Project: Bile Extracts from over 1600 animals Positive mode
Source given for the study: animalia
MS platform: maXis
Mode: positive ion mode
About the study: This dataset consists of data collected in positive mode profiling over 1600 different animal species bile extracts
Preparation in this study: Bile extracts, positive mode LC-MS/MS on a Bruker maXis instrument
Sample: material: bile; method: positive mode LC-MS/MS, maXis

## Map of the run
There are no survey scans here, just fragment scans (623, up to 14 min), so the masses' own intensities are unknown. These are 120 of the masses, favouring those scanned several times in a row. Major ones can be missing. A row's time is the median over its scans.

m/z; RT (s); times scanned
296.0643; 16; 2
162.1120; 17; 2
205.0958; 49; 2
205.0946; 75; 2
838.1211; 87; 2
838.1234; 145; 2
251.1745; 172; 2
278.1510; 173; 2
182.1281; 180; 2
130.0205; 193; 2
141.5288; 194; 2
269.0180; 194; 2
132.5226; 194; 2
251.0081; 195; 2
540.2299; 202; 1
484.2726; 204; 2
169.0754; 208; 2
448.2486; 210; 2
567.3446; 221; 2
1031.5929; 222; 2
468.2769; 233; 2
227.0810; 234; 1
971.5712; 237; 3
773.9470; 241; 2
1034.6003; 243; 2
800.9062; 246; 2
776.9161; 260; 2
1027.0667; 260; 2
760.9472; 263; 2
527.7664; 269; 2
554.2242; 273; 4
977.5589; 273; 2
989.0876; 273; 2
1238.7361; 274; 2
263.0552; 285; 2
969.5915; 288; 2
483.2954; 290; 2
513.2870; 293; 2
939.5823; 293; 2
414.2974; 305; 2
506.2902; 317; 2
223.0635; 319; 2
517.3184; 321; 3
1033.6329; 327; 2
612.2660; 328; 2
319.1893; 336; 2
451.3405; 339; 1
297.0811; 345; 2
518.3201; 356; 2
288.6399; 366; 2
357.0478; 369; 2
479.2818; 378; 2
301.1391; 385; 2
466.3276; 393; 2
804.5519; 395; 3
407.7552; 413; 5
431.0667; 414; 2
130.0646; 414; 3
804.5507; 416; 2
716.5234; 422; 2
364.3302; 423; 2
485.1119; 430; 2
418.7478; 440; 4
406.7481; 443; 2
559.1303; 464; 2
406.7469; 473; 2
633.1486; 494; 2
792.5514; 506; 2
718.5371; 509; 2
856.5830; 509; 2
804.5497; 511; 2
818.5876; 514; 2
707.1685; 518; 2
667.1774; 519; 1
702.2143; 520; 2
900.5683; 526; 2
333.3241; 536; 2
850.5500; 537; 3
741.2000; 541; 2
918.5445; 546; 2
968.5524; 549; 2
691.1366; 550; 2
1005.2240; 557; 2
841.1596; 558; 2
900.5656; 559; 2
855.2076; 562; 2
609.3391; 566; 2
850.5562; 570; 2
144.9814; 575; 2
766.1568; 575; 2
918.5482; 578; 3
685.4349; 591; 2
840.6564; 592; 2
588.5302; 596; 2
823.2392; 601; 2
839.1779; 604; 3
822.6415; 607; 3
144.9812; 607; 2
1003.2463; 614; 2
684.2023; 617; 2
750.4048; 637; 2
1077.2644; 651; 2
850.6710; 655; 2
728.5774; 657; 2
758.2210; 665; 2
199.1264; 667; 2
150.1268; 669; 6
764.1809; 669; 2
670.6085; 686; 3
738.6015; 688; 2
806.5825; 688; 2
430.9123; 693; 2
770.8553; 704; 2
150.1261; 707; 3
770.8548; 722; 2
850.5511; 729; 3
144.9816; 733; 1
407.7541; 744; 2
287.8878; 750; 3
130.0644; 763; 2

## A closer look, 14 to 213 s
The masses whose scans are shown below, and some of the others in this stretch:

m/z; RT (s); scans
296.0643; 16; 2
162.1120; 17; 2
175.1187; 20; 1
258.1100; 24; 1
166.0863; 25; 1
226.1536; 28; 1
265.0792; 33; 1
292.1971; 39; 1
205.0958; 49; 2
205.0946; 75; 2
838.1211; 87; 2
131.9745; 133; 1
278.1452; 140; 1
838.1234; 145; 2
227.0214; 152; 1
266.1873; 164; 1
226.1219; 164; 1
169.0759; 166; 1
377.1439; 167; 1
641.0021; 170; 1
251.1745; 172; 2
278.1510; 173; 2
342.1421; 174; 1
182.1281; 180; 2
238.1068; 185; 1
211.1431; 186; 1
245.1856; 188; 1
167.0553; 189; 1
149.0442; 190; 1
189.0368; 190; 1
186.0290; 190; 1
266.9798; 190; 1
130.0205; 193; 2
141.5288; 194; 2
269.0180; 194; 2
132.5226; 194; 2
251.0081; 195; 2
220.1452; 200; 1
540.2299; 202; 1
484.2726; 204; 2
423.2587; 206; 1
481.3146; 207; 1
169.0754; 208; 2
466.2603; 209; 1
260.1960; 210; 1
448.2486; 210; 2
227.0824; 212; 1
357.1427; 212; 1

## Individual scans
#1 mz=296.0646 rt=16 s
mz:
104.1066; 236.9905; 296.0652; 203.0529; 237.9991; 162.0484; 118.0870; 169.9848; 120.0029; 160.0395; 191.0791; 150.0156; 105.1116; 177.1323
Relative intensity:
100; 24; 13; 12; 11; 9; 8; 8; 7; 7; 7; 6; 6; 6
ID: Likely Glycero-3-phosphocholine, C[N+](C)(C)CCOP(=O)([O-])OCC(O)CO (C8H20NO6P, [M+K]+). A better scan would help confirm this. (p = 0.80).
Fragment ions:
104.1066 = C5H14NO+ choline
236.9905 = C5H11KO6P+ (piece *CCOP(=O)([O-])OCC(O)CO)
296.0652 = C8H20KNO6P+ (precursor)
Ranked candidates for C8H20NO6P [M+K]+:
80% Glycero-3-phosphocholine, C[N+](C)(C)CCOP(=O)([O-])OCC(O)CO
20% something else

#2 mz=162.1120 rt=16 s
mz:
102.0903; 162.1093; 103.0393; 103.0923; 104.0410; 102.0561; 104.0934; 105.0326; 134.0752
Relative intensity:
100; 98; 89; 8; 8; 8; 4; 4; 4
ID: Precursor loses C3H9N to 103.0393, C2H4O2 to 102.0903. Ranked ion formulas (unconfirmed): C7H16NO3+ 0.70. Under C7H16NO3+: fragments: 103.0393 C4H7O3+, 102.0903 C5H12NO+. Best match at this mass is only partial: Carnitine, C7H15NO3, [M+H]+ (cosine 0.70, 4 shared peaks).

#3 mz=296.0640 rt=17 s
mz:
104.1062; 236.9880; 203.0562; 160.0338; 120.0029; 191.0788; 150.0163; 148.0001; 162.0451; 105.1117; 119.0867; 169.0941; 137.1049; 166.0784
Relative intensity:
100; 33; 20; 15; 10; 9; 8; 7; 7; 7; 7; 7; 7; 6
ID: Likely Glycero-3-phosphocholine, C[N+](C)(C)CCOP(=O)([O-])OCC(O)CO (C8H20NO6P, [M+K]+). A better scan would help confirm this. (p = 0.77).
Fragment ions:
104.1062 = C5H14NO+ choline
Ranked candidates for C8H20NO6P [M+K]+:
77% Glycero-3-phosphocholine, C[N+](C)(C)CCOP(=O)([O-])OCC(O)CO
23% something else

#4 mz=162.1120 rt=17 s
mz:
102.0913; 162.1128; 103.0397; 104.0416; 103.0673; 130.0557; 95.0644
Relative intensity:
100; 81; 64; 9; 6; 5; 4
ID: The ion is C7H16NO3+. A better scan would help confirm this. (p = 0.97).
Fragment ions:
102.0913 = C5H12NO+ (loss of C2H4O2)
103.0397 = C4H7O3+ (loss of C3H9N)
162.1128 = C7H16NO3+ (precursor)

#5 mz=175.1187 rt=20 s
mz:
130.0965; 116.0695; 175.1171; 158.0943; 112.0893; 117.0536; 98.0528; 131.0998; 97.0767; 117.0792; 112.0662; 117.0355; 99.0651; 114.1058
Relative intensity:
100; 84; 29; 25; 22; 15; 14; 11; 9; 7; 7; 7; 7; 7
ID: [M+H]+ of C6H14N4O2; best candidate, uncertain: Arginine, NC(N)=NCCCC(N)C(=O)O. (p = 0.60). Class: Carboxylic acids and derivatives. A better scan would help confirm this.
Fragment ions:
97.0767 = C5H9N2+ (loss of CH6N2O2)
116.0695 = C5H10NO2+ (loss of CH5N3)
130.0965 = C5H12N3O+ (loss of CH3NO)
175.1171 = C6H15N4O2+ (precursor)
Ranked candidates for C6H14N4O2 [M+H]+:
60% Arginine, NC(N)=NCCCC(N)C(=O)O
4% 3-amino-5-(diaminomethylideneamino)pentanoic acid, N=C(N)NCCC(N)CC(=O)O
36% something else

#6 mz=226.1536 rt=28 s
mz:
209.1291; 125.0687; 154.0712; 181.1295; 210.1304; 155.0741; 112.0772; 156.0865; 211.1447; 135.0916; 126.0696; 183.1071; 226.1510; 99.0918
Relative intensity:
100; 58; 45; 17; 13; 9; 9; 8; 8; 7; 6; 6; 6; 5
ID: Best ion formula, uncertain: C11H20N3O2+. A better scan would help confirm this. Some main peaks are unassigned, so the spectrum may be mixed.

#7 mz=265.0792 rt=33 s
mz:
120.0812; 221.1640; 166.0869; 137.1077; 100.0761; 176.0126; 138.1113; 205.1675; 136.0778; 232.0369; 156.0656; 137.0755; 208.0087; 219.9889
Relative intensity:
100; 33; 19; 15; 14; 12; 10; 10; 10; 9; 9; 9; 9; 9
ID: Best ion formula, uncertain: C10H14N2NaO5+. This ion alone may not settle the call. (p = 0.77).
Fragment ions:
100.0761 = C5H10NO+
120.0812 = C8H10N+
137.1077 = C8H13N2+
156.0656 = C7H10NO3+

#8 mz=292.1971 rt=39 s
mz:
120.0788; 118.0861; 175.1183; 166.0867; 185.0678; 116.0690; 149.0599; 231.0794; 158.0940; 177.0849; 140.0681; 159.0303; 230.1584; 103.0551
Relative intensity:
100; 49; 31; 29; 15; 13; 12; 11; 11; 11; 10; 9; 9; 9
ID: Unassigned.

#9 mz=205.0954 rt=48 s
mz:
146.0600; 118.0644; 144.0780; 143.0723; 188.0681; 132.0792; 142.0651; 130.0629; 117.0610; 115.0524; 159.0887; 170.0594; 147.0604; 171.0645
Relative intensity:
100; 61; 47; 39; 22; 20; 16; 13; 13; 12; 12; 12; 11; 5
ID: Best ion formula, uncertain: C11H13N2O2+. A better scan would help confirm this. (p = 0.83).
Fragment ions:
118.0644 = C8H8N+ (loss of C3H5NO2)
142.0651 = C10H8N+ (loss of CH5NO2)
143.0723 = C10H9N+•
146.0600 = C9H8NO+ (loss of C2H5NO)
170.0594 = C11H8NO+ (loss of H2O + NH3)
Ranked candidates for C11H12N2O2 [M+H]+:
17% Tryptophan, NC(Cc1c[nH]c2ccccc12)C(=O)O
83% something else

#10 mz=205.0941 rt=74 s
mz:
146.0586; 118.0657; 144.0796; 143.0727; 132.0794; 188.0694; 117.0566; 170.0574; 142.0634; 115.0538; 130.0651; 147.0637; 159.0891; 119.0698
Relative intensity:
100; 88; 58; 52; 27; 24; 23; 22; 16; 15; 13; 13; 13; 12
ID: Precursor loses H2O + NH3 to 170.0574, CH2O2 to 159.0891. By mass alone: 144.0796 C10H10N+.

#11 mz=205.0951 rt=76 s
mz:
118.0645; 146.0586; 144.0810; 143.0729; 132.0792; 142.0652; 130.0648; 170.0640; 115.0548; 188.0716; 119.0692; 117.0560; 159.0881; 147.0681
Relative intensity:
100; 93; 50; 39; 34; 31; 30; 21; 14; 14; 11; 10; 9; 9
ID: By mass alone: 130.0648 C9H8N+, 118.0645 C8H8N+.

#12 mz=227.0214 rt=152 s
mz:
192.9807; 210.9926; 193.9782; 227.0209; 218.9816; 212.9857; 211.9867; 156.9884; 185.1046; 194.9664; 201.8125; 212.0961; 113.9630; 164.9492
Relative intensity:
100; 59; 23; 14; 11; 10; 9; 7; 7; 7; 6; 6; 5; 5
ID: Reads as inorganic or metal-containing ion. (p = 0.80)

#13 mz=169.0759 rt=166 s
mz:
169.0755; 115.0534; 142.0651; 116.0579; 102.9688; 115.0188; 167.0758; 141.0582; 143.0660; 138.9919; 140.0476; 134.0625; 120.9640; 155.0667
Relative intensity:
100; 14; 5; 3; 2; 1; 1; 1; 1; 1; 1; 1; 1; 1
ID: [M+H]+ of C11H8N2; best candidate, uncertain: Norharman, c1ccc2c(c1)[nH]c1cnccc12. A better scan would help confirm this. (p = 0.55).
Fragment ions:
115.0534 = C9H7+ (loss of C2H2N2)
142.0651 = C10H8N+ (loss of HCN)
169.0755 = C11H9N2+ (precursor)
Ranked candidates for C11H8N2 [M+H]+:
55% Norharman, c1ccc2c(c1)[nH]c1cnccc12
4% 5-Carboline, c1ccc2c(c1)[nH]c1ccncc12
41% something else

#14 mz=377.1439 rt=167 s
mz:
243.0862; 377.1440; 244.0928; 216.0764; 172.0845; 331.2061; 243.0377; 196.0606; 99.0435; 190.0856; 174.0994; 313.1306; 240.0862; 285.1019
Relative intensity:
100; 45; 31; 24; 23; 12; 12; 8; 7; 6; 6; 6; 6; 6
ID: [M+H]+ of C17H20N4O6; best candidate, uncertain: Riboflavin, Cc1cc2nc3c(=O)[nH]c(=O)nc-3n(CC(O)C(O)C(O)CO)c2cc1C. (p = 0.58).
Fragment ions:
99.0435 = C5H7O2+
190.0856 = C11H12NO2+
196.0606 = C9H10NO4+
216.0764 = C11H10N3O2+
240.0862 = C11H14NO5+
244.0928 = C9H14N3O5+
377.1440 = C17H21N4O6+ (precursor)
Ranked candidates for C17H20N4O6 [M+H]+:
58% Riboflavin, Cc1cc2nc3c(=O)[nH]c(=O)nc-3n(CC(O)C(O)C(O)CO)c2cc1C
6% Cc1ccc2c(nc3c(=O)[nH]c(=O)nc-3n2CC(O)C(O)C(O)CO)c1C
36% something else

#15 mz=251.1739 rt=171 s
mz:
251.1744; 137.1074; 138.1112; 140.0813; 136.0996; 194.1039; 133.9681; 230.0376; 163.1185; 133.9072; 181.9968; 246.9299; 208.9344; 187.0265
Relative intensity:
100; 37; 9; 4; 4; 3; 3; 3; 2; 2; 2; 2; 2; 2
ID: Best ion formula, uncertain: C14H23N2O2+. (p = 0.56).
Fragment ions:
136.0996 = C8H12N2+•
137.1074 = C8H13N2+
251.1744 = C14H23N2O2+ (precursor)

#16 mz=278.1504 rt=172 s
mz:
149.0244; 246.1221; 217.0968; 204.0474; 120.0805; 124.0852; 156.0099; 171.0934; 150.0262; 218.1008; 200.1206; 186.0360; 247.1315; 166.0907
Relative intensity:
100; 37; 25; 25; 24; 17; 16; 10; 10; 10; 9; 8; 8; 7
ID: By mass alone: 120.0805 C8H10N+.

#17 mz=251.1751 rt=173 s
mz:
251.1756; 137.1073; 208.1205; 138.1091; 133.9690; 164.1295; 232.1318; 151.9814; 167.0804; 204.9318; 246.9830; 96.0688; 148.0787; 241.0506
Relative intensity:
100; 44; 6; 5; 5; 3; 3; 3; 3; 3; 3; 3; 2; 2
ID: Best ion formula, uncertain: C14H23N2O2+. (p = 0.62).
Fragment ions:
137.1073 = C8H13N2+
167.0804 = C8H11N2O2+ (loss of C6H12)
208.1205 = C11H16N2O2+•
251.1756 = C14H23N2O2+ (precursor)

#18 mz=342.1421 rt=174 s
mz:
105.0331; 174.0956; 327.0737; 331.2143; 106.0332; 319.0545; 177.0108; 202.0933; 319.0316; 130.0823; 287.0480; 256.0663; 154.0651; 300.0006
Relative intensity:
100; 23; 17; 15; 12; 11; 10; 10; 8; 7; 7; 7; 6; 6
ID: Best ion formula, uncertain: C18H20N3O4+. A better scan would help confirm this. (p = 0.62).
Fragment ions:
105.0331 = C7H5O+
154.0651 = C11H8N+
Ranked candidates for C18H19N3O4 [M+H]+:
7% O=C(NCCCC(NC(=O)c1cccnc1)C(=O)O)c1ccccc1 (in silico)
6% O=C(NCCCC(NC(=O)c1ccccc1)C(=O)O)c1cccnc1 (in silico)
87% something else

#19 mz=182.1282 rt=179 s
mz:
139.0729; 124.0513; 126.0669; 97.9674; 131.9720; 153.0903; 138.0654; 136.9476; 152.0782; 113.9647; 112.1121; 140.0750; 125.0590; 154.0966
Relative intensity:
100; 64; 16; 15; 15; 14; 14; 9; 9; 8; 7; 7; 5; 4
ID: Best ion formula, uncertain: C9H16N3O+. The call may need more than this one scan. (p = 0.84).
Fragment ions:
112.1121 = C7H14N+ (loss of C2H2N2O)
138.0654 = C6H8N3O+ (loss of C3H8)
139.0729 = C6H9N3O+•
153.0903 = C7H11N3O+•
154.0966 = C7H12N3O+ (loss of C2H4)

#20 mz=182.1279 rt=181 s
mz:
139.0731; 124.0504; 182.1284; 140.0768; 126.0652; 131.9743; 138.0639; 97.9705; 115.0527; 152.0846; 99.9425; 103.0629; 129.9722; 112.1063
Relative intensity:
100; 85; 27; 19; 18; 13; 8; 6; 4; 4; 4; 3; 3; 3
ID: Best ion formula, uncertain: C9H16N3O+. The call may need more than this one scan. (p = 0.80).
Fragment ions:
124.0504 = C5H6N3O+ (loss of C4H10)
126.0652 = C5H8N3O+ (loss of C4H8)
139.0731 = C6H9N3O+•
182.1284 = C9H16N3O+ (precursor)

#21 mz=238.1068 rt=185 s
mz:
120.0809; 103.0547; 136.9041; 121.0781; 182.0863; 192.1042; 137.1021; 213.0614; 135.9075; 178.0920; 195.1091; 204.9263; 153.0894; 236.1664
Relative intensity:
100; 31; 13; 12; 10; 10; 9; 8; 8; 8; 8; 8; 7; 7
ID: C12H16NO4+; most likely C12H15NO4 as [M+H]+. No structure assigned. (p = 0.82).
Fragment ions:
103.0547 = C8H7+
120.0809 = C8H10N+
Ranked candidates for C12H15NO4 [M+H]+:
21% N-lactoyl-phenylalanine, CC(O)C(=O)NC(Cc1ccccc1)C(=O)O
79% something else

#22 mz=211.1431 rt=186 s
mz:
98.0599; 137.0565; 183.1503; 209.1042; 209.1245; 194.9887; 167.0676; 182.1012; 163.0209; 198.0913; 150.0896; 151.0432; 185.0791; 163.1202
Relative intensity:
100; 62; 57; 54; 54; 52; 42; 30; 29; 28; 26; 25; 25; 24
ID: Best ion formula, uncertain: C11H19N2O2+.

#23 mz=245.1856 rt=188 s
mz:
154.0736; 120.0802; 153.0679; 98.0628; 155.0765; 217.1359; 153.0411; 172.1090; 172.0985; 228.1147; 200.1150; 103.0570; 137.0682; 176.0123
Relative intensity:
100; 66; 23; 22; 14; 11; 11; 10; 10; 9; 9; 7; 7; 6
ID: Best ion formula, uncertain: C12H25N2O3+. The call may need more than this one scan. Some main peaks are unassigned, so the spectrum may be mixed.

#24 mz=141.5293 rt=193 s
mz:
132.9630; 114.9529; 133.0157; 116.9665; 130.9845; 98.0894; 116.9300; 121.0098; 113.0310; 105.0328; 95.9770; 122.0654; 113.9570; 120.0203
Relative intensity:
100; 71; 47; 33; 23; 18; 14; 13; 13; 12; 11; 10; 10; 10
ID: Reads as inorganic or metal-containing ion. (p = 0.80)

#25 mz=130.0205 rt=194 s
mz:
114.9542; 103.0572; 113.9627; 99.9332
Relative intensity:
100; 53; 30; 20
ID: Reads as inorganic or metal-containing ion. (p = 0.65)

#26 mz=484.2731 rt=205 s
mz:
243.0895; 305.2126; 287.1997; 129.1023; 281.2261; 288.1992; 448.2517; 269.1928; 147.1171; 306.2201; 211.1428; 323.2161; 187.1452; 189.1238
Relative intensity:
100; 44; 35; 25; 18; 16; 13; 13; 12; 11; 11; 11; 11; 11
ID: [M+H-H2O]+ of C25H43NO7S; a weak lead is CC(CC(=O)NCCS(=O)(=O)O)C1CCC2C3C(O)CC4CC(O)CCC4(C)C3CC(O)C12C or something close to it. A better scan would help confirm this. (p = 0.66).
Fragment ions:
147.1171 = C11H15+
243.0895 = C8H19O6S+
269.1928 = C16H29OS+
281.2261 = C21H29+
287.1997 = C19H27O2+
288.1992 = C15H30NO2S+
305.2126 = C16H33O3S+
306.2201 = C22H28N+
448.2517 = C25H38NO4S+ (loss of 2 H2O)

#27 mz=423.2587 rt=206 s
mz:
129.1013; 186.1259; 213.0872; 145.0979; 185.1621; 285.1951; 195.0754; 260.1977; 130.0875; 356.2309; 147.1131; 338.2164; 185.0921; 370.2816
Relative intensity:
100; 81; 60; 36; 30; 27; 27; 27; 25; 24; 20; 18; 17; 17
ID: Unassigned.

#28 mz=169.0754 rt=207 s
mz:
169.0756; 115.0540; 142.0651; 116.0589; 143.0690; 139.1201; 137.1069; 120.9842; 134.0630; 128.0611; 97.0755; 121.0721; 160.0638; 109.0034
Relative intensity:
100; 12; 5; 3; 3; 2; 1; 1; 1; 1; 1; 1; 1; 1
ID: C11H9N2+; most likely C11H8N2 as [M+H]+. No structure assigned. (p = 0.96).
Fragment ions:
115.0540 = C9H7+ (loss of C2H2N2)
142.0651 = C10H8N+ (loss of HCN)
169.0756 = C11H9N2+ (precursor)

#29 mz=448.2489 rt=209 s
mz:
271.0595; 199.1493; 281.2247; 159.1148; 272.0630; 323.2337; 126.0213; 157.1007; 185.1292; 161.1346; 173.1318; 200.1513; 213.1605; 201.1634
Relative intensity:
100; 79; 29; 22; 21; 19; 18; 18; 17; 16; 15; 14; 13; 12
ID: Best ion formula, uncertain: C25H38NO4S+. A better scan would help confirm this. Some main peaks are unassigned, so the spectrum may be mixed.

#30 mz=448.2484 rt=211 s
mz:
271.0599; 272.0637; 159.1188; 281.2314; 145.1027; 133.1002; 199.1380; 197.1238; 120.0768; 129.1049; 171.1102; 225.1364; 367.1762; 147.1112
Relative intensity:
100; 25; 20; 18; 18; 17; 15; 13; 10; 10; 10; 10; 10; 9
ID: Best ion formula, uncertain: C25H38NO4S+. A better scan would help confirm this. Some main peaks are unassigned, so the spectrum may be mixed.

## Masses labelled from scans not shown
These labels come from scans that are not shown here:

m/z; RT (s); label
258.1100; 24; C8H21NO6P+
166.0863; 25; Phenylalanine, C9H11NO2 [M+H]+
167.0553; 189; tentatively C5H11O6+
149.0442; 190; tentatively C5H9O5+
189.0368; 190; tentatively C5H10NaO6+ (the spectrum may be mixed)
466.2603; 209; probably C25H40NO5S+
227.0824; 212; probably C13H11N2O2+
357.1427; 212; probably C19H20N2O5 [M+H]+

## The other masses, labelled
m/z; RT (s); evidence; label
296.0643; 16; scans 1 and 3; likely Glycero-3-phosphocholine, C8H20NO6P [M+K]+
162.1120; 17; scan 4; probably C7H16NO3+
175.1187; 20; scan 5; tentatively Arginine, C6H14N4O2 [M+H]+
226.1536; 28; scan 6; tentatively C11H20N3O2+ (the spectrum may be mixed)
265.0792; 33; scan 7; tentatively C10H14N2NaO5+
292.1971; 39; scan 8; unassigned
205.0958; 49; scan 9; tentatively C11H13N2O2+
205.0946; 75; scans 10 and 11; unassigned
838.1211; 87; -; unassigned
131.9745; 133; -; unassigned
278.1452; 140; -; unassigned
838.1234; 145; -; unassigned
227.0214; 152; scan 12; probably an inorganic or metal-containing ion
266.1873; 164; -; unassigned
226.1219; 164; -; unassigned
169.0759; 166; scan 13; tentatively Norharman, C11H8N2 [M+H]+
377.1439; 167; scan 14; tentatively Riboflavin, C17H20N4O6 [M+H]+
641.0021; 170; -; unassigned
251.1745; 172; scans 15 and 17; tentatively C14H23N2O2+
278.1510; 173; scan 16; unassigned
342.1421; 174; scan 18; tentatively C18H20N3O4+
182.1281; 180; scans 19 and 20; tentatively C9H16N3O+
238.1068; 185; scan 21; probably C12H15NO4 [M+H]+
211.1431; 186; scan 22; tentatively C11H19N2O2+
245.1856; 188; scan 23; tentatively C12H25N2O3+ (the spectrum may be mixed)
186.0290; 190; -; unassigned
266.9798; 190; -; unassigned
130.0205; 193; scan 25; probably an inorganic or metal-containing ion
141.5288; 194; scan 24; probably an inorganic or metal-containing ion
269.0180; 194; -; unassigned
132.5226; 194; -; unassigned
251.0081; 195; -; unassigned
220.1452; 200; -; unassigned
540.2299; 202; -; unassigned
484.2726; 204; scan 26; tentatively CC(CC(=O)NCCS(=O)(=O)O)C1CCC2C3C(O)CC4CC(O)CCC4(C)C3CC(O)C12C or an isomer, C25H43NO7S [M+H-H2O]+
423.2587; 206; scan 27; unassigned
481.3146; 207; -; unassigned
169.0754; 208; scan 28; probably C11H8N2 [M+H]+
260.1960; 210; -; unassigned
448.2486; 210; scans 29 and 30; tentatively C25H38NO4S+ (the spectrum may be mixed)